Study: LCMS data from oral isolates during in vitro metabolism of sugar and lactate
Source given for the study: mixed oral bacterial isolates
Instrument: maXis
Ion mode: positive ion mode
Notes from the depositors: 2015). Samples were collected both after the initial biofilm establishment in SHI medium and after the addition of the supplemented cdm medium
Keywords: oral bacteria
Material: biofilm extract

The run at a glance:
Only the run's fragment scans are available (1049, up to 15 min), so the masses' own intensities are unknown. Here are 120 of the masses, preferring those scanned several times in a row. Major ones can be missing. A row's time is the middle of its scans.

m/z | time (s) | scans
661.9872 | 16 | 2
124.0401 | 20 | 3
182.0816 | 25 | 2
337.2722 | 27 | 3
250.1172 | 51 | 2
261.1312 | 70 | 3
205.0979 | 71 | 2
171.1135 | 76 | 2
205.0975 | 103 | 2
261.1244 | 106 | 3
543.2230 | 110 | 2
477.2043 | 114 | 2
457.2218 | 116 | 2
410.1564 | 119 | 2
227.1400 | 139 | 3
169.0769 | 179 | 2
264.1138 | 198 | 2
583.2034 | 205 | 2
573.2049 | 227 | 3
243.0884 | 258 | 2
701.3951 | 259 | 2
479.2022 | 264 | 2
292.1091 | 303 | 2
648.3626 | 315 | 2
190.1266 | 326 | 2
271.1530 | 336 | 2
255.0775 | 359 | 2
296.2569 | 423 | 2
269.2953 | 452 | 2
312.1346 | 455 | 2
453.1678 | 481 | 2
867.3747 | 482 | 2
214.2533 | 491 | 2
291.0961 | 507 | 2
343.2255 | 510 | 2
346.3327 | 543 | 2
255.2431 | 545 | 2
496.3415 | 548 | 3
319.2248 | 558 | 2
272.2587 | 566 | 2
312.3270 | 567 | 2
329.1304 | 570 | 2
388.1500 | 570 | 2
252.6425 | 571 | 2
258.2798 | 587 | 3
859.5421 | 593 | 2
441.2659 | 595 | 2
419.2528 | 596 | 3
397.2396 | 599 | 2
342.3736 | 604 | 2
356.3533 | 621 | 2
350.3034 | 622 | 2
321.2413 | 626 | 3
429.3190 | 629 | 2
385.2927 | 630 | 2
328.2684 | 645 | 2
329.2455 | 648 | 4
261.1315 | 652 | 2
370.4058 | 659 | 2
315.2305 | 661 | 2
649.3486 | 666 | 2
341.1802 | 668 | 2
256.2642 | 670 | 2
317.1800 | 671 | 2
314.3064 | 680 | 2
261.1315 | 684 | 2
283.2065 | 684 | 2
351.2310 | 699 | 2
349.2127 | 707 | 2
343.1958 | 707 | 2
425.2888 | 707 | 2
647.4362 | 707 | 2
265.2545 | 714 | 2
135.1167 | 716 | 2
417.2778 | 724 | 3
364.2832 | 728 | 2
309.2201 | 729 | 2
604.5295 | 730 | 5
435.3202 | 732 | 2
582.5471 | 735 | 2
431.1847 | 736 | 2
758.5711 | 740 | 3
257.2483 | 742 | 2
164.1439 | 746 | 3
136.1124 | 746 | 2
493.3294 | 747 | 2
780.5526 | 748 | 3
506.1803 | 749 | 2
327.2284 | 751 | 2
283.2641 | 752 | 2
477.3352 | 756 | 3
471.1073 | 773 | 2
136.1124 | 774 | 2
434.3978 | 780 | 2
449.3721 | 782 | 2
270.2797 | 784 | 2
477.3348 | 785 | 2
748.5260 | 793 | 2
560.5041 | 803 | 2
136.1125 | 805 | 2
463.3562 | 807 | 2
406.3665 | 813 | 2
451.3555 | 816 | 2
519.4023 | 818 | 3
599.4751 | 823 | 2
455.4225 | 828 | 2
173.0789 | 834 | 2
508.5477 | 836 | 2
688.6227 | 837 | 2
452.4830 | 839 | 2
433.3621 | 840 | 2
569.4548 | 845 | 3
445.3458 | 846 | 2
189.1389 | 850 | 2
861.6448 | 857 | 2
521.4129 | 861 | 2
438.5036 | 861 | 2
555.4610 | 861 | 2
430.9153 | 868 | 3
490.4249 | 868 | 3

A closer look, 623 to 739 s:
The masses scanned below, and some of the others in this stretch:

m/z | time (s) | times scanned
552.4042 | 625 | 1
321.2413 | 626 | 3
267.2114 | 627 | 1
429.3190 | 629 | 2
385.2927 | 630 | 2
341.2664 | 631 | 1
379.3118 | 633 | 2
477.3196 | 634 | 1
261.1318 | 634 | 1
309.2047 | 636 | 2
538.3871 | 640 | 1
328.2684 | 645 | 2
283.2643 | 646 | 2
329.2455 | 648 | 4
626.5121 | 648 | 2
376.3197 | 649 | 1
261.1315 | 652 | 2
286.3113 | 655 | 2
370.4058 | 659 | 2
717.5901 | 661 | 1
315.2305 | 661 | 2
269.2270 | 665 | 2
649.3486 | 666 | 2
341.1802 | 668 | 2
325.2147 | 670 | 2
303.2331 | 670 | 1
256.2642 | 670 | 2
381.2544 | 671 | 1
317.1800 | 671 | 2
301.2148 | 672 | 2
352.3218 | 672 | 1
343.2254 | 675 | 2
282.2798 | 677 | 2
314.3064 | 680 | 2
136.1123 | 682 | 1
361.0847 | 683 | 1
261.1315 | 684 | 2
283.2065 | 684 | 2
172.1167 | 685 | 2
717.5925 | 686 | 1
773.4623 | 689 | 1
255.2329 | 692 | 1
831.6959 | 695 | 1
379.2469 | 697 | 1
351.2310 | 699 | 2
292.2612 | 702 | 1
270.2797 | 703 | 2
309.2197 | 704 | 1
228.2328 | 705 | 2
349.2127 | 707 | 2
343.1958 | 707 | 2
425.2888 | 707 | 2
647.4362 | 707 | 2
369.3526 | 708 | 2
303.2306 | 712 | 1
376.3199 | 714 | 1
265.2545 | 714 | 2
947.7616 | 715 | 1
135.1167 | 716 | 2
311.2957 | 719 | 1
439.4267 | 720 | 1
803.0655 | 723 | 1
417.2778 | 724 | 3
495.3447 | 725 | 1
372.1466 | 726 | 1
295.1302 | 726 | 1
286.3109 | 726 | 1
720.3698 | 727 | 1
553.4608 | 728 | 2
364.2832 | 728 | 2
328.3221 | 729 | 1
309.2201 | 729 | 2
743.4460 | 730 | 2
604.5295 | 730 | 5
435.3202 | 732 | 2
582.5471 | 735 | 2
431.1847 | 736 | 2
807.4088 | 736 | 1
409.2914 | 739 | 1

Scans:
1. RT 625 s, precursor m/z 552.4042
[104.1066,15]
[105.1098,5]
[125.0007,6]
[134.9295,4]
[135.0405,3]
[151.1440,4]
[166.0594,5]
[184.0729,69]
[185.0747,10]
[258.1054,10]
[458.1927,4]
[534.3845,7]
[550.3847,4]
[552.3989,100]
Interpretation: LPC 20:0, C28H58NO7P, [M+H]+; lysophosphatidylcholine by its class-specific fragments. Branching and the place of the chain on the backbone are not determined.
Fragment ions: 104.1066: C5H14NO+ | 125.0007: C2H6O4P+ | 184.0729: C5H15NO4P+ | 534.3845: C28H57NO6P+ (H2O lost) | 552.3989: C28H59NO7P+ (precursor)

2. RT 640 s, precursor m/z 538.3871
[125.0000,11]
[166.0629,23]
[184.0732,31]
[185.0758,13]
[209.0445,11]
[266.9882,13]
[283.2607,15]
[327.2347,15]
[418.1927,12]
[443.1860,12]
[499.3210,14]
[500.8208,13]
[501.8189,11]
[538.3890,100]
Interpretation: lysophosphatidylcholine; LPC 19:0; C27H56NO7P; [M+H]+. The spectrum gives chain length, not branching or attachment site.
Fragment ions: 125.0000: C2H6O4P+ | 283.2607: C18H35O2+ | 538.3890: C27H57NO7P+ (precursor)

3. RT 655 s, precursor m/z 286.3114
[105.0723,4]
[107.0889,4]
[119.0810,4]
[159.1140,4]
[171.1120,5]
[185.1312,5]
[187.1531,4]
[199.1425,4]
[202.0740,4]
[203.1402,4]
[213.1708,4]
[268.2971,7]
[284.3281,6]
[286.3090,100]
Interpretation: Ion formula probably C18H40NO+.

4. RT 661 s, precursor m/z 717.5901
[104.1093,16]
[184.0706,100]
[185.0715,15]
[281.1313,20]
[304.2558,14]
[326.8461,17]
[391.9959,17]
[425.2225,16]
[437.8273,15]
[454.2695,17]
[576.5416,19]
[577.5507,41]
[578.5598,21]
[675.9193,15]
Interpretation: Lipid: SM 35:1;O2 (C40H81N2O6P, [M+H]+). Sum composition; the individual chains are not resolved.
Fragment ions: 576.5416: C34H75NO3P+

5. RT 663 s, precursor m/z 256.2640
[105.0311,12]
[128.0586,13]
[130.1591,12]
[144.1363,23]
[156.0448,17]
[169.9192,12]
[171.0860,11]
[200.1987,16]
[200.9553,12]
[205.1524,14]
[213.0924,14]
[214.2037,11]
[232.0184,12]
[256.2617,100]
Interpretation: Ion formula probably C16H34NO+.

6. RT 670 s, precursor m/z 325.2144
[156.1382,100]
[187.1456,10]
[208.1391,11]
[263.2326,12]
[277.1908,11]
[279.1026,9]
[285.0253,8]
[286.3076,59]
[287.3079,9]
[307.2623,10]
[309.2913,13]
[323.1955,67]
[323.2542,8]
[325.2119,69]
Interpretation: The ion is C20H30NaO2+. This ion alone may not settle the call. Much of the strong signal is not assigned to this ion.

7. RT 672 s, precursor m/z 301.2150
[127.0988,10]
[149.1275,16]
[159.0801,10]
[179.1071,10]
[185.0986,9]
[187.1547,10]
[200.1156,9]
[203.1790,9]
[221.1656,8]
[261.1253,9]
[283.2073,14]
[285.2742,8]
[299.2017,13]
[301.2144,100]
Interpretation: The ion is C18H30NaO2+. This ion alone may not settle the call.

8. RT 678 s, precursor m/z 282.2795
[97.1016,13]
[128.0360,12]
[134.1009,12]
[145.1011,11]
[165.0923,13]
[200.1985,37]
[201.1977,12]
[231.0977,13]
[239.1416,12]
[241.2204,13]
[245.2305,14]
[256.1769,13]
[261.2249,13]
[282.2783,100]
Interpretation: Ion formula probably C18H36NO+. Much of the strong signal is not assigned to this ion.

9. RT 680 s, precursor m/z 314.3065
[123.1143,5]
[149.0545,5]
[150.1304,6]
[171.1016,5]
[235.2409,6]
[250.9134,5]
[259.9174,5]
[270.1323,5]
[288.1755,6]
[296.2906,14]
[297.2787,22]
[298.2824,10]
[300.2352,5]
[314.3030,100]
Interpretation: The ion is C19H40NO2+.

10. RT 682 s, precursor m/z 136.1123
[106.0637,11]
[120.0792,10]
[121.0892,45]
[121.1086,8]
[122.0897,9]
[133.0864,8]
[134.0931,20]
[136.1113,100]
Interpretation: The ion is C9H14N+. (p = 1.00). Class: Pyridines and derivatives.
Fragment ions: 106.0637: C7H8N+ (C2H6 lost) | 120.0792: C8H10N+ (CH4 lost) | 136.1113: C9H14N+ (precursor)

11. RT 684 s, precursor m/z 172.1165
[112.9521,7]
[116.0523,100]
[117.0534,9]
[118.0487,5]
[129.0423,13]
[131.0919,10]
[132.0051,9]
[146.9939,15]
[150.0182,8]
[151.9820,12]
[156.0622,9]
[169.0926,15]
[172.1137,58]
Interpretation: Ion C9H18NS+, likely [M+H]+ of C9H17NS; structure open. (p = 0.91).
Ranked candidates for C9H17NS [M+H]+: CC1=NC(CC(C)C)SC1C, p=0.38 | CCC(C)C1N=C(C)C(C)S1, p=0.04 | none of these, p=0.58
Fragment ions: 116.0523: C5H10NS+ (C4H8 lost) | 172.1137: C9H18NS+ (precursor)

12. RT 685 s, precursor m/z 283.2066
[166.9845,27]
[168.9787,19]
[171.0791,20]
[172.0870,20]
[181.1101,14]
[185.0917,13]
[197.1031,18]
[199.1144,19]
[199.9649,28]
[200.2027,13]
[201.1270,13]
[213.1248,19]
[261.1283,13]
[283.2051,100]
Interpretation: Ion formula probably C20H27O+. A better scan would help confirm this. Much of the strong signal is not assigned to this ion.

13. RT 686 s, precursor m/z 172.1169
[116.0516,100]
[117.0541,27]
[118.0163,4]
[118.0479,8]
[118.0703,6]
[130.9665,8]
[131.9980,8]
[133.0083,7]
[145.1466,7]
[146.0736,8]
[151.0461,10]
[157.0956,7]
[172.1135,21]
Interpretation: Ion C9H18NS+, likely [M+H]+ of C9H17NS; structure open. A better scan would help confirm this. (p = 0.81).
Ranked candidates for C9H17NS [M+H]+: CC1=NC(CC(C)C)SC1C, p=0.14 | none of these, p=0.86
Fragment ions: 116.0516: C5H10NS+ (C4H8 lost) | 172.1135: C9H18NS+ (precursor)

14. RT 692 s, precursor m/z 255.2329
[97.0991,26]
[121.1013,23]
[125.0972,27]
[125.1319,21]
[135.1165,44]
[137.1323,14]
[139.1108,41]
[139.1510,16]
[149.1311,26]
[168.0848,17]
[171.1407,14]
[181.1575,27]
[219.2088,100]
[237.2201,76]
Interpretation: The ion is C16H31O2+. (p = 0.99).
Fragment ions: 97.0991: C7H13+ | 121.1013: C9H13+ | 125.0972: C8H13O+ | 125.1319: C9H17+ | 135.1165: C10H15+ | 137.1323: C10H17+ | 139.1108: C9H15O+ | 181.1575: C12H21O+ (C4H10O lost) | 219.2088: C16H27+ (2 H2O lost) | 237.2201: C16H29O+ (H2O lost)

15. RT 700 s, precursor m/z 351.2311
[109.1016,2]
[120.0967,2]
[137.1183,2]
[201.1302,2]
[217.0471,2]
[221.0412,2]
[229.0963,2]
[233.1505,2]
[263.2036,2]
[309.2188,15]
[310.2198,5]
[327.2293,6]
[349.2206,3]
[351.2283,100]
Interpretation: The ion is C22H32NaO2+. This ion alone may not settle the call.

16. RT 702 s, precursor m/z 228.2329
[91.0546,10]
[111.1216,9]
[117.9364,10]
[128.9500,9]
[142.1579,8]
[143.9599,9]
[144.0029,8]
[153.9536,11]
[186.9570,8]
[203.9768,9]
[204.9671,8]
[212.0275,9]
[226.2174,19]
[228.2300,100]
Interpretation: Ion formula probably C14H30NO+. A better scan would help confirm this.

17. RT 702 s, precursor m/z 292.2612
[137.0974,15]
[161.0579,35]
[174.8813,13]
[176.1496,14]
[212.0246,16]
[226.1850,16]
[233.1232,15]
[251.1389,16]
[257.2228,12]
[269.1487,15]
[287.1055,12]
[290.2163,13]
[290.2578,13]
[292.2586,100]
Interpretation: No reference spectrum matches. No formula scored well. Precursor loses H2O + NH3 to 257.2228.

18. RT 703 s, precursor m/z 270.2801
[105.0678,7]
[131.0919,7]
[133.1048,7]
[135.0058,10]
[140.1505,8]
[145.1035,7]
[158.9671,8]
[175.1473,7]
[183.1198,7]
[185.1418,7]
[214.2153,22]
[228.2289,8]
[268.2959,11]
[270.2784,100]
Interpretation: Ion formula probably C17H36NO+.

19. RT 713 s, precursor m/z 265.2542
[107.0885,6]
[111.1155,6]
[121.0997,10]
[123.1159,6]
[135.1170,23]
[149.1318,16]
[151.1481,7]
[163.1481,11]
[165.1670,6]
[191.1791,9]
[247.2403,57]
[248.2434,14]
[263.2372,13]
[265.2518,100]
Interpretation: The ion is C18H33O+. (p = 1.00).
Fragment ions: 111.1155: C8H15+ | 121.0997: C9H13+ | 123.1159: C9H15+ | 135.1170: C10H15+ | 149.1318: C11H17+ | 151.1481: C11H19+ | 163.1481: C12H19+ | 191.1791: C14H23+ (C4H10O lost) | 247.2403: C18H31+ (H2O lost) | 265.2518: C18H33O+ (precursor)

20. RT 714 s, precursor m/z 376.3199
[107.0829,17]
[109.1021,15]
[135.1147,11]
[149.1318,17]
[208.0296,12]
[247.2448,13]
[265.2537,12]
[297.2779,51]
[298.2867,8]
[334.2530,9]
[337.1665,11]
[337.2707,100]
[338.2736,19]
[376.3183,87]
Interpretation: Ion formula probably C24H42NO2+. A better scan would help confirm this.

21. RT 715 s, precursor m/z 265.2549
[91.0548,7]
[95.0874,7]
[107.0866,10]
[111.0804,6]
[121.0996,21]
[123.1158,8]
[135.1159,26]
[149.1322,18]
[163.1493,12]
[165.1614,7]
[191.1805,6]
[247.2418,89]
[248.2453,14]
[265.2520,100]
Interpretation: The ion is C18H33O+. (p = 1.00). Class: Fatty Acyls.
Fragment ions: 91.0548: C7H7+ | 107.0866: C8H11+ | 111.0804: C7H11O+ | 121.0996: C9H13+ | 123.1158: C9H15+ | 135.1159: C10H15+ | 149.1322: C11H17+ | 163.1493: C12H19+ | 191.1805: C14H23+ (C4H10O lost) | 247.2418: C18H31+ (H2O lost) | 265.2520: C18H33O+ (precursor)

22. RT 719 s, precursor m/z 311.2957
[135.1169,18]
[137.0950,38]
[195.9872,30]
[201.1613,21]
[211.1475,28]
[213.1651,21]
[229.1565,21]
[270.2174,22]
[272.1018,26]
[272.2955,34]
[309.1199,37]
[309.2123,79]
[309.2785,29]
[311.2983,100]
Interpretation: Ion formula probably C20H39O2+. A better scan would help confirm this.

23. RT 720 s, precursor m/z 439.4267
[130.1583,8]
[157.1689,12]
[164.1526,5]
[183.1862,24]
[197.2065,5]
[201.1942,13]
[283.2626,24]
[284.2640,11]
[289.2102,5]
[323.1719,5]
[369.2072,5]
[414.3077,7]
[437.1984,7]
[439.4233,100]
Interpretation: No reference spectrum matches. Formula candidates: C27H55N2O2+, score 0.25. Low-mass fragments fit 157.1689 C9H21N2+, 130.1583 C8H20N+.

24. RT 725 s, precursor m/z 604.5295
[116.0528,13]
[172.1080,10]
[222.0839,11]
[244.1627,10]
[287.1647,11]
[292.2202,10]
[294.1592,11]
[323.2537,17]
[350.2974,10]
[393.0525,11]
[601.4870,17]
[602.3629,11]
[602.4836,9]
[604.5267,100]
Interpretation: Ion formula probably C36H71NNaO4+. This ion alone may not settle the call.

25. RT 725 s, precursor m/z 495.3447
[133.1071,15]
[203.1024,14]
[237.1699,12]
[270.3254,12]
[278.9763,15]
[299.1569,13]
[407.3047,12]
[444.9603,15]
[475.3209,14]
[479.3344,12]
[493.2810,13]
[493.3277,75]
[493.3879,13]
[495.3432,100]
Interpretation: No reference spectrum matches. Formula candidates: C27H47N2O6+, score 0.09.

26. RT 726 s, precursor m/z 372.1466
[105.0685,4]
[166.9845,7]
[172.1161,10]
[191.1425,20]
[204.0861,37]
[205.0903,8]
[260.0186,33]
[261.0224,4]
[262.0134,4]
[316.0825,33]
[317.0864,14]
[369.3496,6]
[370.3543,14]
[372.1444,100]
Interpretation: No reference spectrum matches. Formula candidates: C20H22NO6+, score 0.42; C21H26NOS2+, score 0.33. Precursor loses C4H8 to 316.0825.

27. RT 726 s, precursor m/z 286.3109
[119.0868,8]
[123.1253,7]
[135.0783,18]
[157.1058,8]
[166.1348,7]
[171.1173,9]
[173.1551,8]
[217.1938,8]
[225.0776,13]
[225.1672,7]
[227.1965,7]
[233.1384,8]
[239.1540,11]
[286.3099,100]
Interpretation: Ion formula probably C18H40NO+. A better scan would help confirm this.

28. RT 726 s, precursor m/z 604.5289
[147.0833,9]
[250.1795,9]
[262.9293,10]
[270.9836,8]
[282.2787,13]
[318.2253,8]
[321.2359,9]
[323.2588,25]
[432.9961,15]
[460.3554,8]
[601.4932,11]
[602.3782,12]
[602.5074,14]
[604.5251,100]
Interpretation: The ion is C36H71NNaO4+. This ion alone may not settle the call.

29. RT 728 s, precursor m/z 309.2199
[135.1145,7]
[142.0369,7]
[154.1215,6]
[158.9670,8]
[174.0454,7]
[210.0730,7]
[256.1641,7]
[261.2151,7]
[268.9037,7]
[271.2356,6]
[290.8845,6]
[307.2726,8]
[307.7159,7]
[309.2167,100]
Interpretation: Ion formula probably C20H30NaO+. This ion alone may not settle the call.

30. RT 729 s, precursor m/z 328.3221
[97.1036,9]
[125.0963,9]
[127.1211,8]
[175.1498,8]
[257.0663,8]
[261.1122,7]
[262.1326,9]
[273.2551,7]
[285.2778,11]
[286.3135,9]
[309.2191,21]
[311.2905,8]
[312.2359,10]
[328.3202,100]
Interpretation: Ion formula probably C20H42NO2+.

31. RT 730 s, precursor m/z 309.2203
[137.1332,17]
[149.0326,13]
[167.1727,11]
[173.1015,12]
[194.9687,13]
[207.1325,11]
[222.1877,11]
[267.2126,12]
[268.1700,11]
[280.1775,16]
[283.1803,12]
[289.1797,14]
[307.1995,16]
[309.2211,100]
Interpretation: The ion is C20H30NaO+. This ion alone may not settle the call.

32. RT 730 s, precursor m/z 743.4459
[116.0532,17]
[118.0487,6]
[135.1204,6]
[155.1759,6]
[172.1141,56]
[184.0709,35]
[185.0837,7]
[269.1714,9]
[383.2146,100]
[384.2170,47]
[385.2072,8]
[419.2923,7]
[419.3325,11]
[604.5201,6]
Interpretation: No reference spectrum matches. No formula scored well. Precursor loses C12H20O10 to 419.3325. Low-mass fragments fit 118.0487 C4H8NO3+.

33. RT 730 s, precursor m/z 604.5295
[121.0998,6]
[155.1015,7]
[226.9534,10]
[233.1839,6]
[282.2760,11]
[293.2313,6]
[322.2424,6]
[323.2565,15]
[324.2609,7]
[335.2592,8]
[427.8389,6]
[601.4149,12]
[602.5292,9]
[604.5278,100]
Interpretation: The ion is C36H71NNaO4+. This ion alone may not settle the call.

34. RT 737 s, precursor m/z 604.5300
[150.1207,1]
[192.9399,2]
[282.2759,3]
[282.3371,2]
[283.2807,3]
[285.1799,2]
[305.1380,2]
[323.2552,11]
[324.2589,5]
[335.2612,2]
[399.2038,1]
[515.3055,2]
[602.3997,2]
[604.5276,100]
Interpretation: The ion is C36H71NNaO4+. This ion alone may not settle the call.

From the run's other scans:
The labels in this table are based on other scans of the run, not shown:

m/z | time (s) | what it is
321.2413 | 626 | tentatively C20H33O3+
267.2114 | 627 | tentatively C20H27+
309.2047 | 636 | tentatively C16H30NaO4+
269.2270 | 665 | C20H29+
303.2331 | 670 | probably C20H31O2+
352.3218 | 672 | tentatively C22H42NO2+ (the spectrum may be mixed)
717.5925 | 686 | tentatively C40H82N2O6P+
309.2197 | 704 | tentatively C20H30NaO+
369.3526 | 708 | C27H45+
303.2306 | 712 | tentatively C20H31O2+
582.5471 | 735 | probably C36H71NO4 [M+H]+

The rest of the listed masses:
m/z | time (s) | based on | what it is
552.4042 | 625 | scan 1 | LPC 20:0, C28H58NO7P [M+H]+
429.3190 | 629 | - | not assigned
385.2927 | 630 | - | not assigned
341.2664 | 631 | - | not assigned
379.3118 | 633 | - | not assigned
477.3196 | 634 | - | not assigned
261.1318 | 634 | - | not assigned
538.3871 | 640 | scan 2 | LPC 19:0, C27H56NO7P [M+H]+
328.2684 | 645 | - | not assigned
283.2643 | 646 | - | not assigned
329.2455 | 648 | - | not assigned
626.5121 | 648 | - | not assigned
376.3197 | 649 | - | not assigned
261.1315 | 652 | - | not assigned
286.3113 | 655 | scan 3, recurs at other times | tentatively C18H40NO+ (perhaps background, or a peak's tail)
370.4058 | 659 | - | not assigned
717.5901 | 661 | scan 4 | SM 35:1;O2, C40H81N2O6P [M+H]+
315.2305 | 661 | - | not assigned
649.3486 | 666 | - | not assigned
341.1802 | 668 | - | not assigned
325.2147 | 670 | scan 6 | probably C20H30NaO2+ (the spectrum may be mixed)
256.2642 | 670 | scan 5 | tentatively C16H34NO+
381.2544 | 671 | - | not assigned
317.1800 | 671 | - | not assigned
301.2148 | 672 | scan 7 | probably C18H30NaO2+
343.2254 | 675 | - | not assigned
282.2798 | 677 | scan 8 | tentatively C18H36NO+ (the spectrum may be mixed)
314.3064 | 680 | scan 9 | probably C19H40NO2+
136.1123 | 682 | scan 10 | C9H14N+
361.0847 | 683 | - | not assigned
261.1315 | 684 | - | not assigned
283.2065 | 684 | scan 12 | tentatively C20H27O+ (the spectrum may be mixed)
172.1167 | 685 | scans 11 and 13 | probably C9H17NS [M+H]+
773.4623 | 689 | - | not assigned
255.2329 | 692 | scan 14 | C16H31O2+
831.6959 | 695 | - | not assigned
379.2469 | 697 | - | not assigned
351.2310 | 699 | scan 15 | probably C22H32NaO2+
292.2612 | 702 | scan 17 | not assigned
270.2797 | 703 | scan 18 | tentatively C17H36NO+
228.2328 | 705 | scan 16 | tentatively C14H30NO+
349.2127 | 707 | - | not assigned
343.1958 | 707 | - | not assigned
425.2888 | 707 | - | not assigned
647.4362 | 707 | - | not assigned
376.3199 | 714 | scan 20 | tentatively C24H42NO2+
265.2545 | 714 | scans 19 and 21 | C18H33O+
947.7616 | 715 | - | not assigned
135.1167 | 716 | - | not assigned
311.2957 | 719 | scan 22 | tentatively C20H39O2+
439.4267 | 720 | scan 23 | not assigned
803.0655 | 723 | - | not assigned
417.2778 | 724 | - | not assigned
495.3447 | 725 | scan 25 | not assigned
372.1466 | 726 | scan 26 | not assigned
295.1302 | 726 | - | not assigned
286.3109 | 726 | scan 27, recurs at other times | tentatively C18H40NO+ (perhaps background, or a peak's tail)
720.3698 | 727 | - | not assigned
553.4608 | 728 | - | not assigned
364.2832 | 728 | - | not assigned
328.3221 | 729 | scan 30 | tentatively C20H42NO2+
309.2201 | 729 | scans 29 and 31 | tentatively C20H30NaO+
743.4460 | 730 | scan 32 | not assigned
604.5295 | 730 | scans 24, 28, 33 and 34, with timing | probably [M+Na]+ of the molecule that gives 582.5471 (C36H71NO4)
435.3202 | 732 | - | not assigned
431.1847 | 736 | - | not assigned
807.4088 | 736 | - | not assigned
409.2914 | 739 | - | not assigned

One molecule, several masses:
- At 735 s, 2 masses probably come from one molecule, C36H71NO4: 582.5471 [M+H]+ and 604.5295 [M+Na]+.